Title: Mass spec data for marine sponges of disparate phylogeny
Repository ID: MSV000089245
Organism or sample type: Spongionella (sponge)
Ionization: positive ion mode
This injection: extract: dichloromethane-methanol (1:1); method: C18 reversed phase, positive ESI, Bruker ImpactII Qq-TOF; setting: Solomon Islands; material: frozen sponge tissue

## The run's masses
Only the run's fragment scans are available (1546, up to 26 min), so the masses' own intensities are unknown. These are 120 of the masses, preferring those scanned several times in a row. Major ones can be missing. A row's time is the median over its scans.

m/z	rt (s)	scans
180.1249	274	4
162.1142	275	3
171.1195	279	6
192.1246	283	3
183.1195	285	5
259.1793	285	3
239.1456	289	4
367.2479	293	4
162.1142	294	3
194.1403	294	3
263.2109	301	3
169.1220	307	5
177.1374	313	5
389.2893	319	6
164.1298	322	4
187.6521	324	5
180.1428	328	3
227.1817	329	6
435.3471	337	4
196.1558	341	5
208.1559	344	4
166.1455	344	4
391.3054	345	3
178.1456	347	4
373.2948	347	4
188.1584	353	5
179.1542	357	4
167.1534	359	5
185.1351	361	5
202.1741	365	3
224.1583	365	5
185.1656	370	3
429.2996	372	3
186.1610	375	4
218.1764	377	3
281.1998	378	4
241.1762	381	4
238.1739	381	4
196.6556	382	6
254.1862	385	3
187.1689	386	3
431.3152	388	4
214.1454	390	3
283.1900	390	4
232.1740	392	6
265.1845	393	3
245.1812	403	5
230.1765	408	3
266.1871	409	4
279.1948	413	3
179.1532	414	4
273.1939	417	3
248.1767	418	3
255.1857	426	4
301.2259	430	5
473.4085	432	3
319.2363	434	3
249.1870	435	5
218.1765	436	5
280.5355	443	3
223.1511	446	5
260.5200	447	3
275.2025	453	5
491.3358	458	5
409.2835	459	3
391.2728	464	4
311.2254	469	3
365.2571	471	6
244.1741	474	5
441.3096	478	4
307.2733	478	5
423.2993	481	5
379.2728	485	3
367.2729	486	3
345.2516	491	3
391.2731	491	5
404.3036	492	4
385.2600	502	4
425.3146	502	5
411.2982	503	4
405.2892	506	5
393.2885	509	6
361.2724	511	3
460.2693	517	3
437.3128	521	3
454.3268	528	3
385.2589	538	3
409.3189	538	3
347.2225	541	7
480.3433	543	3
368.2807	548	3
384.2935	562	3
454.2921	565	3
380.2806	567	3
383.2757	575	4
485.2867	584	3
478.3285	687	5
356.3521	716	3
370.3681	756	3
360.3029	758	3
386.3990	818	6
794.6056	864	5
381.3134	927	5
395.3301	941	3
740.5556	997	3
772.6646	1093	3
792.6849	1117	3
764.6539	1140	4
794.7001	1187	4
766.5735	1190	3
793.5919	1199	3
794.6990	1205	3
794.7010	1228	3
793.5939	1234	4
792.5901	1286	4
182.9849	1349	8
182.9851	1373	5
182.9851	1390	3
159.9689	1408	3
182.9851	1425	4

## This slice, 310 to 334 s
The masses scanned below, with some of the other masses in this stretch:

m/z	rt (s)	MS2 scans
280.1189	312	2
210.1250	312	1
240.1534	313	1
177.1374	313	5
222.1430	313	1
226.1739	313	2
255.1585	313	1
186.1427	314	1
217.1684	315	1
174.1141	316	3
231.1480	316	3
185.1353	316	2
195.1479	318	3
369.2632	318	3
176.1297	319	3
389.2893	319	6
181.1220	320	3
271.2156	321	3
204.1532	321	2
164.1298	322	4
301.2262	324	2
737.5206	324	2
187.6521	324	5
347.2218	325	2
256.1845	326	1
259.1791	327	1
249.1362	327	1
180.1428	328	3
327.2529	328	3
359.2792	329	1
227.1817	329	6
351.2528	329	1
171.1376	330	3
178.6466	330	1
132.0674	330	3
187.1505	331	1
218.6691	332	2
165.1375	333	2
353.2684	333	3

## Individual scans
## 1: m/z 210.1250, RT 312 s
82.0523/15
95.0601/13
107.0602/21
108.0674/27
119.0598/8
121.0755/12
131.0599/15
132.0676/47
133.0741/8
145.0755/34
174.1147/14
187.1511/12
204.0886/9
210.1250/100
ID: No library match. Formula: undetermined. Low-mass fragments fit 95.0601 C5H7N2+.

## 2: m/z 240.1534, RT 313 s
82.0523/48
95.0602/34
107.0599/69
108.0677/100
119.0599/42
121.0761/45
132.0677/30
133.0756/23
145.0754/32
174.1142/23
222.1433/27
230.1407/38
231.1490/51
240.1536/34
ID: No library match. Formula: undetermined. Losses from the precursor: H2O to 222.1433. Low-mass fragments fit 107.0599 C6H7N2+, 95.0602 C5H7N2+.

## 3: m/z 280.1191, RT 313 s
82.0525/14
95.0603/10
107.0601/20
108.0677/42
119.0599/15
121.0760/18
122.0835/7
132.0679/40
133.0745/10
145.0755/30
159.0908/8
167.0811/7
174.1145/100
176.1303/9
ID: Ion formula probably C15H14N5O+. (p = 0.51).
Peak formulas, by exact mass: m/z 119.0599 C7H7N2+ (C8H7N3O lost); m/z 107.0601 C6H7N2+ (C9H7N3O lost); m/z 95.0603 C5H7N2+ (C10H7N3O lost)

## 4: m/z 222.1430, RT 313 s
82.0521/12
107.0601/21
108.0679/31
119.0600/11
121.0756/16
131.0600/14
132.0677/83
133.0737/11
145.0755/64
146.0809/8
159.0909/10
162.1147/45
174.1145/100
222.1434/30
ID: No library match. Formula: undetermined.

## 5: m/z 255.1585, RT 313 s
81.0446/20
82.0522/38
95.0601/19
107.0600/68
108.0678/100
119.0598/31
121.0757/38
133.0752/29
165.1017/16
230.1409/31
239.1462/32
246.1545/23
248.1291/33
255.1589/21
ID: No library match. Formula: undetermined. Low-mass fragments fit 119.0598 C7H7N2+, 107.0600 C6H7N2+, 95.0601 C5H7N2+, 81.0446 C4H5N2+.

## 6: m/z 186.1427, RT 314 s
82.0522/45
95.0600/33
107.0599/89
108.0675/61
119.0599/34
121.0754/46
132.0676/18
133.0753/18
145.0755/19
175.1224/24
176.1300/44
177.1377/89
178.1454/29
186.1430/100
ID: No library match. Formula: undetermined.

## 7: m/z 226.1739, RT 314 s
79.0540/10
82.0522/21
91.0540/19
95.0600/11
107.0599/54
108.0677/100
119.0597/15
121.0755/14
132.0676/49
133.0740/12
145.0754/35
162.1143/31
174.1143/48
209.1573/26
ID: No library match. Formula: undetermined.

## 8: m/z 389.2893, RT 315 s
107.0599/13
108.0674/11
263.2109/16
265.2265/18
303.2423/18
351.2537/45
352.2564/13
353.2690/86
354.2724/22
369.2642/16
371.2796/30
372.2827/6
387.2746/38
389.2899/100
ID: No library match. Formula candidates: C22H37N4O2+ 0.10. Losses from the precursor: H2O to 371.2796, 2 H2O to 353.2690. Low-mass fragments fit 107.0599 C6H7N2+.

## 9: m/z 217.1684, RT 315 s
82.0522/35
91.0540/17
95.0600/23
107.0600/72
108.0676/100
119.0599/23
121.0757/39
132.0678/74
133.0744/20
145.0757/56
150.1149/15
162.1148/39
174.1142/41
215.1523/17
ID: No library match. Formula candidates: C14H21N2+ 0.76. The first would be C14H20N2 as [M+H]+. Assuming C14H21N2+: assigned ions: 119.0599 C7H7N2+, 107.0600 C6H7N2+, 95.0600 C5H7N2+, 91.0540 C7H7+.

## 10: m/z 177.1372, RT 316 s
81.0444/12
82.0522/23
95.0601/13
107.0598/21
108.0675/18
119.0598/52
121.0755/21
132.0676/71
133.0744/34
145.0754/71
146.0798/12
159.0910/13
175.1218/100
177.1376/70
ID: Ion formula probably C11H17N2+.

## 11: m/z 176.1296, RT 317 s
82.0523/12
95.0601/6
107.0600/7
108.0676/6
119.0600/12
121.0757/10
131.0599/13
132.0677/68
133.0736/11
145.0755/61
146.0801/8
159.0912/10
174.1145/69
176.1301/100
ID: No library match. Formula: undetermined. Low-mass fragments fit 119.0600 C7H7N2+, 107.0600 C6H7N2+.

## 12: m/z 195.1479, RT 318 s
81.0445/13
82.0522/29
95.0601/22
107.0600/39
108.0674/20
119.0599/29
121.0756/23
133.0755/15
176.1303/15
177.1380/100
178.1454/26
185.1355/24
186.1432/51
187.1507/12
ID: Ion formula probably C11H19N2O+. (p = 0.78).
Peak formulas, by exact mass: m/z 177.1380 C11H17N2+ (H2O lost); m/z 107.0600 C6H7N2+ (C5H12O lost); m/z 95.0601 C5H7N2+ (C6H12O lost); m/z 81.0445 C4H5N2+ (C7H14O lost)

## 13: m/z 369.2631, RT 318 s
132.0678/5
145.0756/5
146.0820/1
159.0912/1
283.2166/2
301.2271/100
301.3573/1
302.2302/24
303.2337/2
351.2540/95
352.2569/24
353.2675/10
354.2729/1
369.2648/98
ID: Ion formula probably C22H33N4O+. (p = 0.66).
Peak formulas, by exact mass: m/z 369.2648 C22H33N4O+ (precursor); m/z 351.2540 C22H31N4+ (H2O lost); m/z 301.2271 C19H29N2O+ (C3H4N2 lost)
Candidates for C22H32N4O [M+H]+, with the chance of each: OC(CCCCCCCCCCCc1nc2ccccc2[nH]1)c1ncc[nH]1 (in silico) (0.15); not listed (0.85)

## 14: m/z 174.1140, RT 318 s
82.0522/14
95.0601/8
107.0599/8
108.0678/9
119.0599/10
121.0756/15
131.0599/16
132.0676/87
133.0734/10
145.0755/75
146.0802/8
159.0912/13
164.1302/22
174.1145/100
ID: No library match. Formula: undetermined. Low-mass fragments fit 131.0599 C8H7N2+, 119.0599 C7H7N2+, 107.0599 C6H7N2+, 95.0601 C5H7N2+.

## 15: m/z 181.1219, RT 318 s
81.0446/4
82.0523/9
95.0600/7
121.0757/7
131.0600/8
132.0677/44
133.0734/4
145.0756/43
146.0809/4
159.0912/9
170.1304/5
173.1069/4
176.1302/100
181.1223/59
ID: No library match. Formula: undetermined.

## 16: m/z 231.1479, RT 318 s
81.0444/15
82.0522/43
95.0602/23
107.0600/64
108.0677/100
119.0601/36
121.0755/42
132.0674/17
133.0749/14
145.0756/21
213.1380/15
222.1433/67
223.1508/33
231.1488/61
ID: Ion formula probably C14H19N2O+. (p = 0.63).
Peak formulas, by exact mass: m/z 231.1488 C14H19N2O+ (precursor); m/z 213.1380 C14H17N2+ (H2O lost); m/z 119.0601 C7H7N2+ (C7H12O lost); m/z 107.0600 C6H7N2+ (C8H12O lost); m/z 95.0602 C5H7N2+ (C9H12O lost); m/z 81.0444 C4H5N2+ (C10H14O lost)

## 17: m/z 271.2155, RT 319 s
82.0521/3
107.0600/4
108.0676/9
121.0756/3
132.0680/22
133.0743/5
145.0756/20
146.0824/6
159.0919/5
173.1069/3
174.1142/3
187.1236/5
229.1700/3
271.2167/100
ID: Ion C18H27N2+, likely [M+H]+ of C18H26N2; structure open. (p = 0.86).
Peak formulas, by exact mass: m/z 271.2167 C18H27N2+ (precursor); m/z 229.1700 C15H21N2+ (C3H6 lost); m/z 187.1236 C12H15N2+ (C6H12 lost); m/z 173.1069 C11H13N2+ (C7H14 lost); m/z 107.0600 C6H7N2+ (C12H20 lost)

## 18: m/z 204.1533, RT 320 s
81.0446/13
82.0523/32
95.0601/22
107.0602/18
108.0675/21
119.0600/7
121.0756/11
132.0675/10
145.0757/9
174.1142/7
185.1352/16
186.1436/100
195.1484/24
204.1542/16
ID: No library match. Formula: undetermined. Losses from the precursor: H2O to 186.1436.

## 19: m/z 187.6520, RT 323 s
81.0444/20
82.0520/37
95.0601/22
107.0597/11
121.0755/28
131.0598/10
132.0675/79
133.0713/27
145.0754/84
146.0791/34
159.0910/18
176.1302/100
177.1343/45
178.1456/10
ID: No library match. Formula: undetermined.

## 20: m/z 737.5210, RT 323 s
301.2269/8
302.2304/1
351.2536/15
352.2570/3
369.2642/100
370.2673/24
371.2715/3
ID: The ion at 369.2642 would be the monomer if this is a proton-bound dimer. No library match. Formula candidates: C41H74N2O7P+ 0.10.

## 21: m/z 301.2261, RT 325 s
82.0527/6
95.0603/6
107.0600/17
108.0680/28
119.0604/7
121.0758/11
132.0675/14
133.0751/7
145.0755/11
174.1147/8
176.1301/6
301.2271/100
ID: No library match. Formula candidates: C19H29N2O+ 0.78. The first would be C19H28N2O as [M+H]+. Assuming C19H29N2O+: peaks explained: 119.0604 C7H7N2+, 107.0600 C6H7N2+, 95.0603 C5H7N2+.

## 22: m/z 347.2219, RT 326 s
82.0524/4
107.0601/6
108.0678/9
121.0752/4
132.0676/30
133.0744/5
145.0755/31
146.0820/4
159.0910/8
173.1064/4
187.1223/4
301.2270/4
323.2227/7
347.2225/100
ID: Ion formula probably C22H27N4+. (p = 0.61).
Peak formulas, by exact mass: m/z 347.2225 C22H27N4+ (precursor); m/z 187.1223 C12H15N2+ (C10H12N2 lost); m/z 173.1064 C11H13N2+ (C11H14N2 lost); m/z 107.0601 C6H7N2+
Candidates for C22H26N4 [M+H]+, with the chance of each: 2-[8-(1H-benzimidazol-2-yl)octyl]-1H-benzimidazole, c1ccc2[nH]c(CCCCCCCCc3nc4ccccc4[nH]3)nc2c1 (0.35); Cc1ccc2nc(CCCCCCc3nc4ccc(C)cc4[nH]3)[nH]c2c1 (0.03); Nc1cccc(C#CCCCCCCCCC#Cc2cccc(N)n2)n1 (in silico) (0.03); not listed (0.59)

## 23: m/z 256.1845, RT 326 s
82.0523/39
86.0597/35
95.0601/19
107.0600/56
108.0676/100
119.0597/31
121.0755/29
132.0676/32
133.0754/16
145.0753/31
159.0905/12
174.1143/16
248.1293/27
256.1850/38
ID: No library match. Formula candidates: C13H26N3S+ 0.13. Low-mass fragments fit 95.0601 C5H7N2+.

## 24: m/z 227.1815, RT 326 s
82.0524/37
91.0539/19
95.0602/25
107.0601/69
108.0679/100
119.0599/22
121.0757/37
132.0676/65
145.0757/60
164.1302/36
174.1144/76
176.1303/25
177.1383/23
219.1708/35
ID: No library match. Formula: undetermined.

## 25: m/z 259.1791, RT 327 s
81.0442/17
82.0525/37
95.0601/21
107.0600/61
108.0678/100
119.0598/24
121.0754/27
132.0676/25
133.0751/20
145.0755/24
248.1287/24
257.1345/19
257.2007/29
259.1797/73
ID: Ion formula probably C16H23N2O+. (p = 0.63).
Peak formulas, by exact mass: m/z 259.1797 C16H23N2O+ (precursor); m/z 119.0598 C7H7N2+ (C9H16O lost); m/z 107.0600 C6H7N2+ (C10H16O lost); m/z 95.0601 C5H7N2+ (C11H16O lost); m/z 81.0442 C4H5N2+ (C12H18O lost)

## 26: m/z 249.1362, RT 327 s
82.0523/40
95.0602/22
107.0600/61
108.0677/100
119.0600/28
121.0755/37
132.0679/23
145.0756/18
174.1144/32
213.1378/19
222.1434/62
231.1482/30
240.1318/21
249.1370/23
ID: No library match. Formula: undetermined. Low-mass fragments fit 119.0600 C7H7N2+, 107.0600 C6H7N2+, 95.0602 C5H7N2+.

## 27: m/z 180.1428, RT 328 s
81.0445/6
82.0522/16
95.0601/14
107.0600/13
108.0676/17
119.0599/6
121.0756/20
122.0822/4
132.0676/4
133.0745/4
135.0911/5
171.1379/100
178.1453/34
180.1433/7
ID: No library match. Formula: undetermined.

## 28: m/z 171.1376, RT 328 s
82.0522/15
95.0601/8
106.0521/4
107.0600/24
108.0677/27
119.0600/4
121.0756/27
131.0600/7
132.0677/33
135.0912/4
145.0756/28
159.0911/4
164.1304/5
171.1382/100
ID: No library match. Formula: undetermined.

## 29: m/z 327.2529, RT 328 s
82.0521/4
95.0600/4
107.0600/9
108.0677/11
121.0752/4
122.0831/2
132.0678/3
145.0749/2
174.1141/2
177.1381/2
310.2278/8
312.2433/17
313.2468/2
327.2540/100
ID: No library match. Formula candidates: C20H31N4+ 0.52. The first would be C20H30N4 as [M+H]+. Assuming C20H31N4+: assigned ions: 310.2278 C20H28N3+, 177.1381 C11H17N2+, 107.0600 C6H7N2+, 95.0600 C5H7N2+. Losses from the precursor: NH3 to 310.2278.

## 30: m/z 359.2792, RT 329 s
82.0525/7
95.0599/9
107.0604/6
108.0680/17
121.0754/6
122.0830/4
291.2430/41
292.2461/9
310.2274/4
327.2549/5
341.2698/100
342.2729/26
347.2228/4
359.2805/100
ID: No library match. Formula candidates: C21H35N4O+ 0.24. Losses from the precursor: H2O to 341.2698.

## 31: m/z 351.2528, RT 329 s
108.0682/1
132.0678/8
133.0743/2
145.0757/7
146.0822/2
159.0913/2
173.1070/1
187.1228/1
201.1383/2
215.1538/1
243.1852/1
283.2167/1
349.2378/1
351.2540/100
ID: Ion formula probably C22H31N4+. (p = 0.51).
Peak formulas, by exact mass: m/z 351.2540 C22H31N4+ (precursor); m/z 283.2167 C19H27N2+ (C3H4N2 lost); m/z 243.1852 C16H23N2+ (C6H8N2 lost); m/z 201.1383 C13H17N2+ (C9H14N2 lost); m/z 187.1228 C12H15N2+ (C10H16N2 lost); m/z 173.1070 C11H13N2+ (C11H18N2 lost)

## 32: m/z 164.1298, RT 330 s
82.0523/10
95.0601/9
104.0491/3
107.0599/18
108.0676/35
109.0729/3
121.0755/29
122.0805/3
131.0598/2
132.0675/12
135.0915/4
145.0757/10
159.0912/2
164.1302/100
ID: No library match. Formula: undetermined. Losses from the precursor: C4H8 to 108.0676. Low-mass fragments fit 107.0599 C6H7N2+, 95.0601 C5H7N2+.

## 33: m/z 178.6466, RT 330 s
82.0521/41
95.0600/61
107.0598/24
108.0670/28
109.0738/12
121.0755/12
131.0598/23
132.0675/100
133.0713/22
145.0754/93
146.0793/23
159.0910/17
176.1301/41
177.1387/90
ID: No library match. Formula: undetermined.

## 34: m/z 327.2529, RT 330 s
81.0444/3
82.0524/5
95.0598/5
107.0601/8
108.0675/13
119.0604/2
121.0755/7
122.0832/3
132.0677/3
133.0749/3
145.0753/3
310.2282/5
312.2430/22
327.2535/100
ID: Formula only (level 4): C20H30N4, [M+H]+.
Peak formulas, by exact mass: m/z 327.2535 C20H31N4+ (precursor); m/z 310.2282 C20H28N3+ (NH3 lost); m/z 119.0604 C7H7N2+; m/z 107.0601 C6H7N2+; m/z 95.0598 C5H7N2+; m/z 81.0444 C4H5N2+

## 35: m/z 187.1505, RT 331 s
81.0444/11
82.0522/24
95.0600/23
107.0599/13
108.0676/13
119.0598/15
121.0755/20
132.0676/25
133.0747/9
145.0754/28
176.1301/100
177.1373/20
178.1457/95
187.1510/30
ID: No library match. Formula: undetermined.

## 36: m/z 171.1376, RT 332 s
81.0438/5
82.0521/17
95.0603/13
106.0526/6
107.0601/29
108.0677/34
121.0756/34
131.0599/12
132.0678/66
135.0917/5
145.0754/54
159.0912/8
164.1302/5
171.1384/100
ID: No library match. Formula: undetermined.

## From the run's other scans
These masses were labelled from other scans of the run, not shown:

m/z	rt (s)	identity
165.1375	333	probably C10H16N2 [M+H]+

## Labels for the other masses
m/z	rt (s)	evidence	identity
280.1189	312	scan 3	tentatively C15H14N5O+
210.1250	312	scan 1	unknown
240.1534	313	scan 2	unknown
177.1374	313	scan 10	tentatively C11H17N2+
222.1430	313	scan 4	unknown
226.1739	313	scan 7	unknown
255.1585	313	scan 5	unknown
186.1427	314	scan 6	unknown
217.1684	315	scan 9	unknown
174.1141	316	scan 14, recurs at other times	unknown (perhaps background, or a peak's tail)
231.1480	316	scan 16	tentatively C14H19N2O+
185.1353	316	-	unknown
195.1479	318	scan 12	tentatively C11H19N2O+
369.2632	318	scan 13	tentatively C22H33N4O+
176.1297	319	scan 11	unknown
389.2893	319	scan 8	unknown
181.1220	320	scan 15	unknown
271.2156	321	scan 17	probably C18H26N2 [M+H]+
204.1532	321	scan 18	unknown
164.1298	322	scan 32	unknown
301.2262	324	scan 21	unknown
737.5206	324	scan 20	unknown
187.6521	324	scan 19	unknown
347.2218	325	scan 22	tentatively C22H27N4+
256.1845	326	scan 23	unknown
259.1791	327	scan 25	tentatively C16H23N2O+
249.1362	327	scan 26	unknown
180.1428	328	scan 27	unknown
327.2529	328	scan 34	probably C20H30N4 [M+H]+
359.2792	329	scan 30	unknown
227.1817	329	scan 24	unknown
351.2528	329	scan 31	tentatively C22H31N4+
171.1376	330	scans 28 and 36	unknown
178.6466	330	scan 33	unknown
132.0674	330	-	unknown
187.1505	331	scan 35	unknown
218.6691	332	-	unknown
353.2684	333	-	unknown